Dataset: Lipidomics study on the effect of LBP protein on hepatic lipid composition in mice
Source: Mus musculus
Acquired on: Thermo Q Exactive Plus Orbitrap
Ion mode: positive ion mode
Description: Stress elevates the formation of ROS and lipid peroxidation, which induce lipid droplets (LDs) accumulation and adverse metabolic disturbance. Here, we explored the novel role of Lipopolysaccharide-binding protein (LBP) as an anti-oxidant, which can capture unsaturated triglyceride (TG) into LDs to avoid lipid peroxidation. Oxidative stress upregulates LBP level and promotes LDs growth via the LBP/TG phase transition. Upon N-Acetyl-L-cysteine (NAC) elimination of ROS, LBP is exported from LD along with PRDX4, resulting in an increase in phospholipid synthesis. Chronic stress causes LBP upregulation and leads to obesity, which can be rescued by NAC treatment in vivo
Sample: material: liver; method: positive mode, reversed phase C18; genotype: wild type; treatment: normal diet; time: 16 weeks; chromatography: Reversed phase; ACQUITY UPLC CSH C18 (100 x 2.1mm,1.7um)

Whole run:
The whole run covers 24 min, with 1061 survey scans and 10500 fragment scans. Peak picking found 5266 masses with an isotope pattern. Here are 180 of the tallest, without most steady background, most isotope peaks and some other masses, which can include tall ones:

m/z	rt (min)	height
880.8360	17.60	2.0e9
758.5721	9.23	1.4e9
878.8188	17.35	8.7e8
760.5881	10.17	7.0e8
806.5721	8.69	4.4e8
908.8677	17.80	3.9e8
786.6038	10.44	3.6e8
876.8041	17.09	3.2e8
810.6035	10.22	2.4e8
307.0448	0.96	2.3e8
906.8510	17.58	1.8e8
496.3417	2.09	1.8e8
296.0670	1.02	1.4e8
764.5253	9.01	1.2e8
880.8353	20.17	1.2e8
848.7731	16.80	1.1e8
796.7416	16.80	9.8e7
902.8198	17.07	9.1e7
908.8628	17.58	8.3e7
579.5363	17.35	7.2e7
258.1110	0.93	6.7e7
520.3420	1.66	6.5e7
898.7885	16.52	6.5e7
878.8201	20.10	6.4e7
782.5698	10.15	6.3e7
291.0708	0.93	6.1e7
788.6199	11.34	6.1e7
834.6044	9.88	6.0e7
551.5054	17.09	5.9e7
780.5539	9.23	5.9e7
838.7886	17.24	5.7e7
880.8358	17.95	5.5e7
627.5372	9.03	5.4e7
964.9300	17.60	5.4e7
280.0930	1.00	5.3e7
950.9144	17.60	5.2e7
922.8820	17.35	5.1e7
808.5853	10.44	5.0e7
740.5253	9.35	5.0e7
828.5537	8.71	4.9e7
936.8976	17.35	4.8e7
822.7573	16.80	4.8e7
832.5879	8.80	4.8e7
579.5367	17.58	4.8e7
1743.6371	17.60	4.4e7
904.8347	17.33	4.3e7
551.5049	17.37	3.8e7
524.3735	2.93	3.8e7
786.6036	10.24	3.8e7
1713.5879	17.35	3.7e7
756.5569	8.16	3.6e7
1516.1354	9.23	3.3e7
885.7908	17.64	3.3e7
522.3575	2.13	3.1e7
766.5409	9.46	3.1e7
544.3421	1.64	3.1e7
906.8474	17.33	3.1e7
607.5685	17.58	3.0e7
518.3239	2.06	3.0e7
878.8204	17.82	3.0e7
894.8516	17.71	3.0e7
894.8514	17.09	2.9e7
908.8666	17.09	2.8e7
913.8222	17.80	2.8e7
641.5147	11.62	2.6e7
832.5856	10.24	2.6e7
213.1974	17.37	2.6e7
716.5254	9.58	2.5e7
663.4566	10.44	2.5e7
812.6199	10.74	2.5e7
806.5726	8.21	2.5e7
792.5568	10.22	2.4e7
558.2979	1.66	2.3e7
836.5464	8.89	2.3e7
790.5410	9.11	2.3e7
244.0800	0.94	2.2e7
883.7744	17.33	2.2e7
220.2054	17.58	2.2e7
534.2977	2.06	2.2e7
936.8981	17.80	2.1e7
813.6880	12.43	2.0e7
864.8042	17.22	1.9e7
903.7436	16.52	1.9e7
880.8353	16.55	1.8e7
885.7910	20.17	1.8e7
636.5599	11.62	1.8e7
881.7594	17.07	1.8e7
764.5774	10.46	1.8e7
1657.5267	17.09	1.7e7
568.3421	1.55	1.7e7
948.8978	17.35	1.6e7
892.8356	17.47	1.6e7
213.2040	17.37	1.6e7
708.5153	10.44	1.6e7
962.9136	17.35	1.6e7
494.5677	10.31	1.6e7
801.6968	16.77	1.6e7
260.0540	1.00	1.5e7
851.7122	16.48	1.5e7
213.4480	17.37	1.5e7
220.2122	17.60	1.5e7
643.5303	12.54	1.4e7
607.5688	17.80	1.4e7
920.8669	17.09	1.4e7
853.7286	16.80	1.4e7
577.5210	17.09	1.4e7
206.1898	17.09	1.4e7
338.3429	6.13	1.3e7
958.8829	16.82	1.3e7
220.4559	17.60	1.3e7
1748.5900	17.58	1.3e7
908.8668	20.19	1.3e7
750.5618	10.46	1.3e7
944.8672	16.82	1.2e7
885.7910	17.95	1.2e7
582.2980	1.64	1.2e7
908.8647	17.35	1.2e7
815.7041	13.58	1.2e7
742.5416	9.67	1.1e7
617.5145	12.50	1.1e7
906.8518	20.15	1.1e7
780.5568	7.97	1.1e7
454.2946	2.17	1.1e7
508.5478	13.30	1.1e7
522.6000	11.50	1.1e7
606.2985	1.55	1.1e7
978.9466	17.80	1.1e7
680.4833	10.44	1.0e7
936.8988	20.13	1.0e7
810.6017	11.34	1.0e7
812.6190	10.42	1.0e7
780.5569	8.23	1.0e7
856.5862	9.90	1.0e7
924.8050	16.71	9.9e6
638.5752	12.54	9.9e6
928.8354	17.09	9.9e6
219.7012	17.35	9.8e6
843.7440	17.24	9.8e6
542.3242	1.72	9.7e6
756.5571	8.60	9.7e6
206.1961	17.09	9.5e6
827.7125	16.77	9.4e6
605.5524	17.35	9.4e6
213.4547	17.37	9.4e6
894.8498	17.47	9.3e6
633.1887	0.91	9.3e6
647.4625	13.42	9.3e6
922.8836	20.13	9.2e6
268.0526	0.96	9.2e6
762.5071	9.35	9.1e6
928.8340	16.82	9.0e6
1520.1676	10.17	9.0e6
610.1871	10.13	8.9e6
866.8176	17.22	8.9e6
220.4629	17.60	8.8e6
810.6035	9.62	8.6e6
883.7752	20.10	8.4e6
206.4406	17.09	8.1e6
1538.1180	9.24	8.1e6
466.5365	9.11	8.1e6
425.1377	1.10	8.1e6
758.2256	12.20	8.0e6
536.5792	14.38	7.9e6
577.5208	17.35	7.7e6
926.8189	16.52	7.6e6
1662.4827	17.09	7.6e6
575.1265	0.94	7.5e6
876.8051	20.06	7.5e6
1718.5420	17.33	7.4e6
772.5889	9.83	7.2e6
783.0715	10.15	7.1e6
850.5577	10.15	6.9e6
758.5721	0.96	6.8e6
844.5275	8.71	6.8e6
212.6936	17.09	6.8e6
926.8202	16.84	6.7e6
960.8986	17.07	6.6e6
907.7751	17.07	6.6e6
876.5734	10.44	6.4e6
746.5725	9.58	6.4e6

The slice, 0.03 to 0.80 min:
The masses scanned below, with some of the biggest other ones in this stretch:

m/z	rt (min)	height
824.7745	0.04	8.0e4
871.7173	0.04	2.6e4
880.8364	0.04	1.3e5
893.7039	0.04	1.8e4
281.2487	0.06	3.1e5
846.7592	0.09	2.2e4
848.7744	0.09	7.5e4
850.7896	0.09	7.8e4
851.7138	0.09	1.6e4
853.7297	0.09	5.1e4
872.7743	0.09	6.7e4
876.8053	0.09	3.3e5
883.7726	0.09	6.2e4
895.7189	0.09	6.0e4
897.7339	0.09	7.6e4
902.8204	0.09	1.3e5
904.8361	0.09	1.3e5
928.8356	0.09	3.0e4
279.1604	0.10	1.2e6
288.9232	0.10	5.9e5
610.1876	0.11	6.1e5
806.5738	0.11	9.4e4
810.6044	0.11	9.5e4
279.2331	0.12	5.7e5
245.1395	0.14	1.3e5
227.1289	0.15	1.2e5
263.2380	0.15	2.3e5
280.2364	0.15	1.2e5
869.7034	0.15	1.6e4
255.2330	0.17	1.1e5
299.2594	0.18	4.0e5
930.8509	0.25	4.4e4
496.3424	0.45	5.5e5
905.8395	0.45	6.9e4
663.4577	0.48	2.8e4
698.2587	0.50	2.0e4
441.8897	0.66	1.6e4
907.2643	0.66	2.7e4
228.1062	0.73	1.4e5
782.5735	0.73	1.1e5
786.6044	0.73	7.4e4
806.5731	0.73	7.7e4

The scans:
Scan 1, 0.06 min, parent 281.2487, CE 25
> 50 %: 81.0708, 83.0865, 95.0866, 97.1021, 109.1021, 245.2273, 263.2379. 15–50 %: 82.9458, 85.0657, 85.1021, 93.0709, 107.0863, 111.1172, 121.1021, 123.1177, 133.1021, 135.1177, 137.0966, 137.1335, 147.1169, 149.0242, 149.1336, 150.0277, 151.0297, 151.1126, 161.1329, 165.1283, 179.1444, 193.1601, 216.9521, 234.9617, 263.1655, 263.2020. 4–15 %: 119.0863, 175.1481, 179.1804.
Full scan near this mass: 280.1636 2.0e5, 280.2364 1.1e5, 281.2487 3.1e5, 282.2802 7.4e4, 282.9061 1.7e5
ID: Ion formula C18H33O2+; adduct and structure open.
Fragment ions:
81.0708 C6H9+
83.0865 C6H11+
85.0657 C5H9O+
85.1021 C6H13+
93.0709 C7H9+
95.0866 C7H11+
97.1021 C7H13+
107.0863 C8H11+
109.1021 C8H13+
111.1172 C8H15+
119.0863 C9H11+
121.1021 C9H13+
123.1177 C9H15+
133.1021 C10H13+
135.1177 C10H15+
137.0966 C9H13O+
137.1335 C10H17+
149.1336 C11H17+
151.1126 C10H15O+
165.1283 C11H17O+
179.1444 C12H19O+
179.1804 C13H23+
193.1601 C13H21O+ (loss of C5H12O)

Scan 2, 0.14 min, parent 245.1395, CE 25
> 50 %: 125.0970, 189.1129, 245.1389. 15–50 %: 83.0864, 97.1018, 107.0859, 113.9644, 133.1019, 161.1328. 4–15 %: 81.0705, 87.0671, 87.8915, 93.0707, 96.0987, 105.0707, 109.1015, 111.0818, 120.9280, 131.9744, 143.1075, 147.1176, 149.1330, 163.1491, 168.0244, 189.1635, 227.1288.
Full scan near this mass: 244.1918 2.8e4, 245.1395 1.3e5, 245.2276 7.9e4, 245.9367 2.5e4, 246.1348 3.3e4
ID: Fragments with one fitting formula: 125.0970 C8H13O+, 111.0818 C7H11O+, 109.1015 C8H13+, 107.0859 C8H11+, 97.1018 C7H13+, 93.0707 C7H9+, 83.0864 C6H11+, 81.0705 C6H9+. No confident formula. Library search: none. The spectrum may be mixed.

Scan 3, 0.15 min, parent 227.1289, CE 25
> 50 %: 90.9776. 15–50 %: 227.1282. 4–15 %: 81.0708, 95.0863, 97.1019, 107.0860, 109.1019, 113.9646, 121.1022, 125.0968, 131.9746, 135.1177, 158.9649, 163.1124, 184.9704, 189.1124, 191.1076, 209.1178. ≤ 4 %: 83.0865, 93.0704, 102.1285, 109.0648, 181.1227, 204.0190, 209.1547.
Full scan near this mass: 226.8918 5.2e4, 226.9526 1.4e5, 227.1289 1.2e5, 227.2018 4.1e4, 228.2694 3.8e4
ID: Tentative composition C12H19O4+. Much of the strong signal is not assigned to this ion. The spectrum may be mixed.

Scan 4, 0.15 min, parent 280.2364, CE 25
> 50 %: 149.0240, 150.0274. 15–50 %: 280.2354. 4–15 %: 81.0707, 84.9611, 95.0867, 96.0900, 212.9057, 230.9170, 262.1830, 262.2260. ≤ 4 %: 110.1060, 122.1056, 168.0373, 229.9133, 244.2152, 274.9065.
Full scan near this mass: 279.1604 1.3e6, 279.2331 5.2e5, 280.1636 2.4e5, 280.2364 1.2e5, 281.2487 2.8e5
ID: Ion formula C18H31O2+; adduct and structure open. The selected precursor is its M+1 isotope peak. The spectrum may be mixed.

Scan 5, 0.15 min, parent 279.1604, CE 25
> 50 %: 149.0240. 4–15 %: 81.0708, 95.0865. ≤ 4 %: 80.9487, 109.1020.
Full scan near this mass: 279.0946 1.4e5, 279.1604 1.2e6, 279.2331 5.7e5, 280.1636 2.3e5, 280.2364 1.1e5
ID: Ion C16H23O4+, likely [M+H]+ of C16H22O4; structure open.
Fragment ions:
81.0708 C6H9+
95.0865 C7H11+
149.0240 C8H5O3+

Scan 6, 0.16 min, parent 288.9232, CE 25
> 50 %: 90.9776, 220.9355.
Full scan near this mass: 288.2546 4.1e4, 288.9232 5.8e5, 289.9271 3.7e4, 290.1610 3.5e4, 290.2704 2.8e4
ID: Likely inorganic or metal-containing ion.

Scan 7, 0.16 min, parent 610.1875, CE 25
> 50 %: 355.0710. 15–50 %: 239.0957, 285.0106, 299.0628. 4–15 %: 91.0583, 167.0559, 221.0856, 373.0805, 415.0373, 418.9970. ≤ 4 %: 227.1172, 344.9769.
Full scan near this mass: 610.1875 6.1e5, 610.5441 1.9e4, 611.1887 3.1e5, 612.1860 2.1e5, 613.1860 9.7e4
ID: Likely siloxane background ion.

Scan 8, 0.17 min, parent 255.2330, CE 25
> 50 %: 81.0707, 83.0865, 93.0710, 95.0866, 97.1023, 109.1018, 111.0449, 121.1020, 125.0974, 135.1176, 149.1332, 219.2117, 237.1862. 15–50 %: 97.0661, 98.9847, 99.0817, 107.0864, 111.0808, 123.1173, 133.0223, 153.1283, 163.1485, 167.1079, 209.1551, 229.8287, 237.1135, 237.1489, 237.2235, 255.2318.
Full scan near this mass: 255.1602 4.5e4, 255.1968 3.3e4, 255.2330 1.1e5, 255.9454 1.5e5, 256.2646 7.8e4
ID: Ion formula C16H31O2+; adduct and structure open.
Fragment ions:
81.0707 C6H9+
83.0865 C6H11+
93.0710 C7H9+
95.0866 C7H11+
97.0661 C6H9O+
97.1023 C7H13+
99.0817 C6H11O+
107.0864 C8H11+
109.1018 C8H13+
111.0808 C7H11O+
121.1020 C9H13+
123.1173 C9H15+
125.0974 C8H13O+
135.1176 C10H15+
153.1283 C10H17O+
219.2117 C16H27+ (loss of 2 H2O)
237.2235 C16H29O+ (loss of H2O)
255.2318 C16H31O2+ (precursor)

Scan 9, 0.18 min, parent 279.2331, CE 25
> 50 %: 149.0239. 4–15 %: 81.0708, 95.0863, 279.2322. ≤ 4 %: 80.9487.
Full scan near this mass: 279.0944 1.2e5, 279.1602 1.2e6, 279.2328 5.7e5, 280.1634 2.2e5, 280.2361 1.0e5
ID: Ion formula C18H31O2+; adduct and structure open. Much of the strong signal is not assigned to this ion. The spectrum may be mixed.

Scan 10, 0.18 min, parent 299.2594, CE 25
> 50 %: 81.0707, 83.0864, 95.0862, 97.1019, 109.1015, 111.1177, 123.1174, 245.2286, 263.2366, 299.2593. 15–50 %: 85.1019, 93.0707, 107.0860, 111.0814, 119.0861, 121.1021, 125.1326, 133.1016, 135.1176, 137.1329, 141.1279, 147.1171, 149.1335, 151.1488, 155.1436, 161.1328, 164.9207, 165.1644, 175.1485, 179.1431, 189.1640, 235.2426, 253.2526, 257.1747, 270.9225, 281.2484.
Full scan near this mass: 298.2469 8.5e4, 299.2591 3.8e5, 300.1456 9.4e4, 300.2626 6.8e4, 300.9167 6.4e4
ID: Ion C18H35O3+, likely [M+H]+ of C18H34O3; structure open.
Chance of each structure for C18H34O3 [M+H]+:
0.11 FA 18:1+1O, CCCCCCCCC1OC1CCCCCCCC(=O)O
0.05 10-Oxooctadecanoic acid, CCCCCCCCC(=O)CCCCCCCCC(=O)O
0.04 12-Oxooctadecanoic acid, CCCCCCC(=O)CCCCCCCCCCC(=O)O
0.80 none of these
Fragment ions:
81.0707 C6H9+
83.0864 C6H11+
85.1019 C6H13+
93.0707 C7H9+
95.0862 C7H11+
97.1019 C7H13+
107.0860 C8H11+
109.1015 C8H13+
111.0814 C7H11O+
111.1177 C8H15+
119.0861 C9H11+
121.1021 C9H13+
123.1174 C9H15+
125.1326 C9H17+
133.1016 C10H13+
135.1176 C10H15+
137.1329 C10H17+
141.1279 C9H17O+
147.1171 C11H15+
149.1335 C11H17+
151.1488 C11H19+
155.1436 C10H19O+
165.1644 C12H21+
245.2286 C18H29+ (loss of 3 H2O)
299.2593 C18H35O3+ (precursor)

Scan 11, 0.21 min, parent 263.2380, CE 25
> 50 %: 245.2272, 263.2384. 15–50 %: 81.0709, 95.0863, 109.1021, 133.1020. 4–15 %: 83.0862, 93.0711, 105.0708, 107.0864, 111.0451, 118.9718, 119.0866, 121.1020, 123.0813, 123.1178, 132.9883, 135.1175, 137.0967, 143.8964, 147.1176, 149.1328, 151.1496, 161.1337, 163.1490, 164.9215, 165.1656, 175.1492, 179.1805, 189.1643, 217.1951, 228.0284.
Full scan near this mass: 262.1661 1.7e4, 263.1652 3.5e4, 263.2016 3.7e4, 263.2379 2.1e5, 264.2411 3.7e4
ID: Ion formula C18H31O+; adduct and structure open.
Fragment ions:
81.0709 C6H9+
83.0862 C6H11+
93.0711 C7H9+
95.0863 C7H11+
105.0708 C8H9+
107.0864 C8H11+
109.1021 C8H13+
119.0866 C9H11+
121.1020 C9H13+
123.0813 C8H11O+
123.1178 C9H15+
133.1020 C10H13+
135.1175 C10H15+
137.0967 C9H13O+
147.1176 C11H15+
149.1328 C11H17+
151.1496 C11H19+
161.1337 C12H17+
163.1490 C12H19+
165.1656 C12H21+ (loss of C6H10O)
175.1492 C13H19+ (loss of C5H12O)
179.1805 C13H23+ (loss of C5H8O)
263.2384 C18H31O+ (precursor)

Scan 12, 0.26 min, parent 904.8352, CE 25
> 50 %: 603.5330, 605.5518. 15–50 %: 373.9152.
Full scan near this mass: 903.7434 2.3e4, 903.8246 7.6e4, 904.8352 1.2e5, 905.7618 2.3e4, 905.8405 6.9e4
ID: Tentative composition C57H110NO6+.

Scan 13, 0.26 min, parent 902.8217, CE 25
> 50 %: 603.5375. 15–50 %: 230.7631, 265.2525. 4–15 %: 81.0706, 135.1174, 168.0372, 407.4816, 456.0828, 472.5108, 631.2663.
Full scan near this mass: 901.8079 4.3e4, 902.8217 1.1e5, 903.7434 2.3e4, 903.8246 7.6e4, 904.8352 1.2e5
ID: Level 3: TG 54:3 | C57H104O6 | [M+NH4]+.
Fragment ions:
81.0706 C6H9+
135.1174 C10H15+
603.5375 C39H71O4+

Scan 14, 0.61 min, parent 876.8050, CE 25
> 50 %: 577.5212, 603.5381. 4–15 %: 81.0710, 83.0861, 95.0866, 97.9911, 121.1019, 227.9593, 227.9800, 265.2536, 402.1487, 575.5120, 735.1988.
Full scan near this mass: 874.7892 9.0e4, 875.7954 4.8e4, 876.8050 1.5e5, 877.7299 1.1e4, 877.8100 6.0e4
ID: triacylglycerol; TG 52:2; C55H102O6; [M+NH4]+.
Fragment ions:
81.0710 C6H9+
83.0861 C6H11+
95.0866 C7H11+
121.1019 C9H13+
603.5381 C39H71O4+

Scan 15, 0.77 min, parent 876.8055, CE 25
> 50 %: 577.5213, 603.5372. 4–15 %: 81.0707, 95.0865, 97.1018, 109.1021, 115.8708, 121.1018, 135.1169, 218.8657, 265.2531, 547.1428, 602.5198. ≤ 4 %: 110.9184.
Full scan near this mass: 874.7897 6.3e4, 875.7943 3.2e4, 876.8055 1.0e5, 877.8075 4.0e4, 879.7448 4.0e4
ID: Level 3: TG 52:2 | C55H102O6 | [M+NH4]+.
Fragment ions:
81.0707 C6H9+
95.0865 C7H11+
97.1018 C7H13+
109.1021 C8H13+
121.1018 C9H13+
603.5372 C39H71O4+

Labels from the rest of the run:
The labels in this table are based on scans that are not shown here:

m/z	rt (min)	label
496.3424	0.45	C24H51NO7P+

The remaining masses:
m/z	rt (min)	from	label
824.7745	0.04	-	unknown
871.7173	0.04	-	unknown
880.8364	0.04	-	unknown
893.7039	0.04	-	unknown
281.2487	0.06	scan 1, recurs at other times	C18H33O2+ (perhaps background, or a peak's tail)
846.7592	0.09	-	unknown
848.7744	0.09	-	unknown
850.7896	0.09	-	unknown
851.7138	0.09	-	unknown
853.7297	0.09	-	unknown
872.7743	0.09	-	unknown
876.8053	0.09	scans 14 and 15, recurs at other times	TG 52:2, C55H102O6 [M+NH4]+ (perhaps background, or a peak's tail)
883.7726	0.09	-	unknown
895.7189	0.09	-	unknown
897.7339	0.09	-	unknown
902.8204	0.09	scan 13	TG 54:3, C57H104O6 [M+NH4]+
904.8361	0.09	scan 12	tentatively C57H110NO6+
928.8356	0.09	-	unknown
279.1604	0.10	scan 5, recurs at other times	probably C16H22O4 [M+H]+ (perhaps background, or a peak's tail)
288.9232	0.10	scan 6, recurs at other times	probably an inorganic or metal-containing ion (perhaps background, or a peak's tail)
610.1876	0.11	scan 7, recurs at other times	probably a siloxane background ion (perhaps background, or a peak's tail)
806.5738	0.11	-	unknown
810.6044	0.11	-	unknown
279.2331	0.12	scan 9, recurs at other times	probably C18H31O2+ (the spectrum may be mixed) (perhaps background, or a peak's tail)
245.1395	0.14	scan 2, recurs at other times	unknown (perhaps background, or a peak's tail)
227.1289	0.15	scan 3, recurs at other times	tentatively C12H19O4+ (the spectrum may be mixed) (perhaps background, or a peak's tail)
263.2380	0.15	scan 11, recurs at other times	C18H31O+ (perhaps background, or a peak's tail)
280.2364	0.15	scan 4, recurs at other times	perhaps an isotope peak of C18H31O2+ (perhaps background, or a peak's tail)
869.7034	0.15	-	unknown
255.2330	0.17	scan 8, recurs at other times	C16H31O2+ (perhaps background, or a peak's tail)
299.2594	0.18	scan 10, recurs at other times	probably C18H34O3 [M+H]+ (perhaps background, or a peak's tail)
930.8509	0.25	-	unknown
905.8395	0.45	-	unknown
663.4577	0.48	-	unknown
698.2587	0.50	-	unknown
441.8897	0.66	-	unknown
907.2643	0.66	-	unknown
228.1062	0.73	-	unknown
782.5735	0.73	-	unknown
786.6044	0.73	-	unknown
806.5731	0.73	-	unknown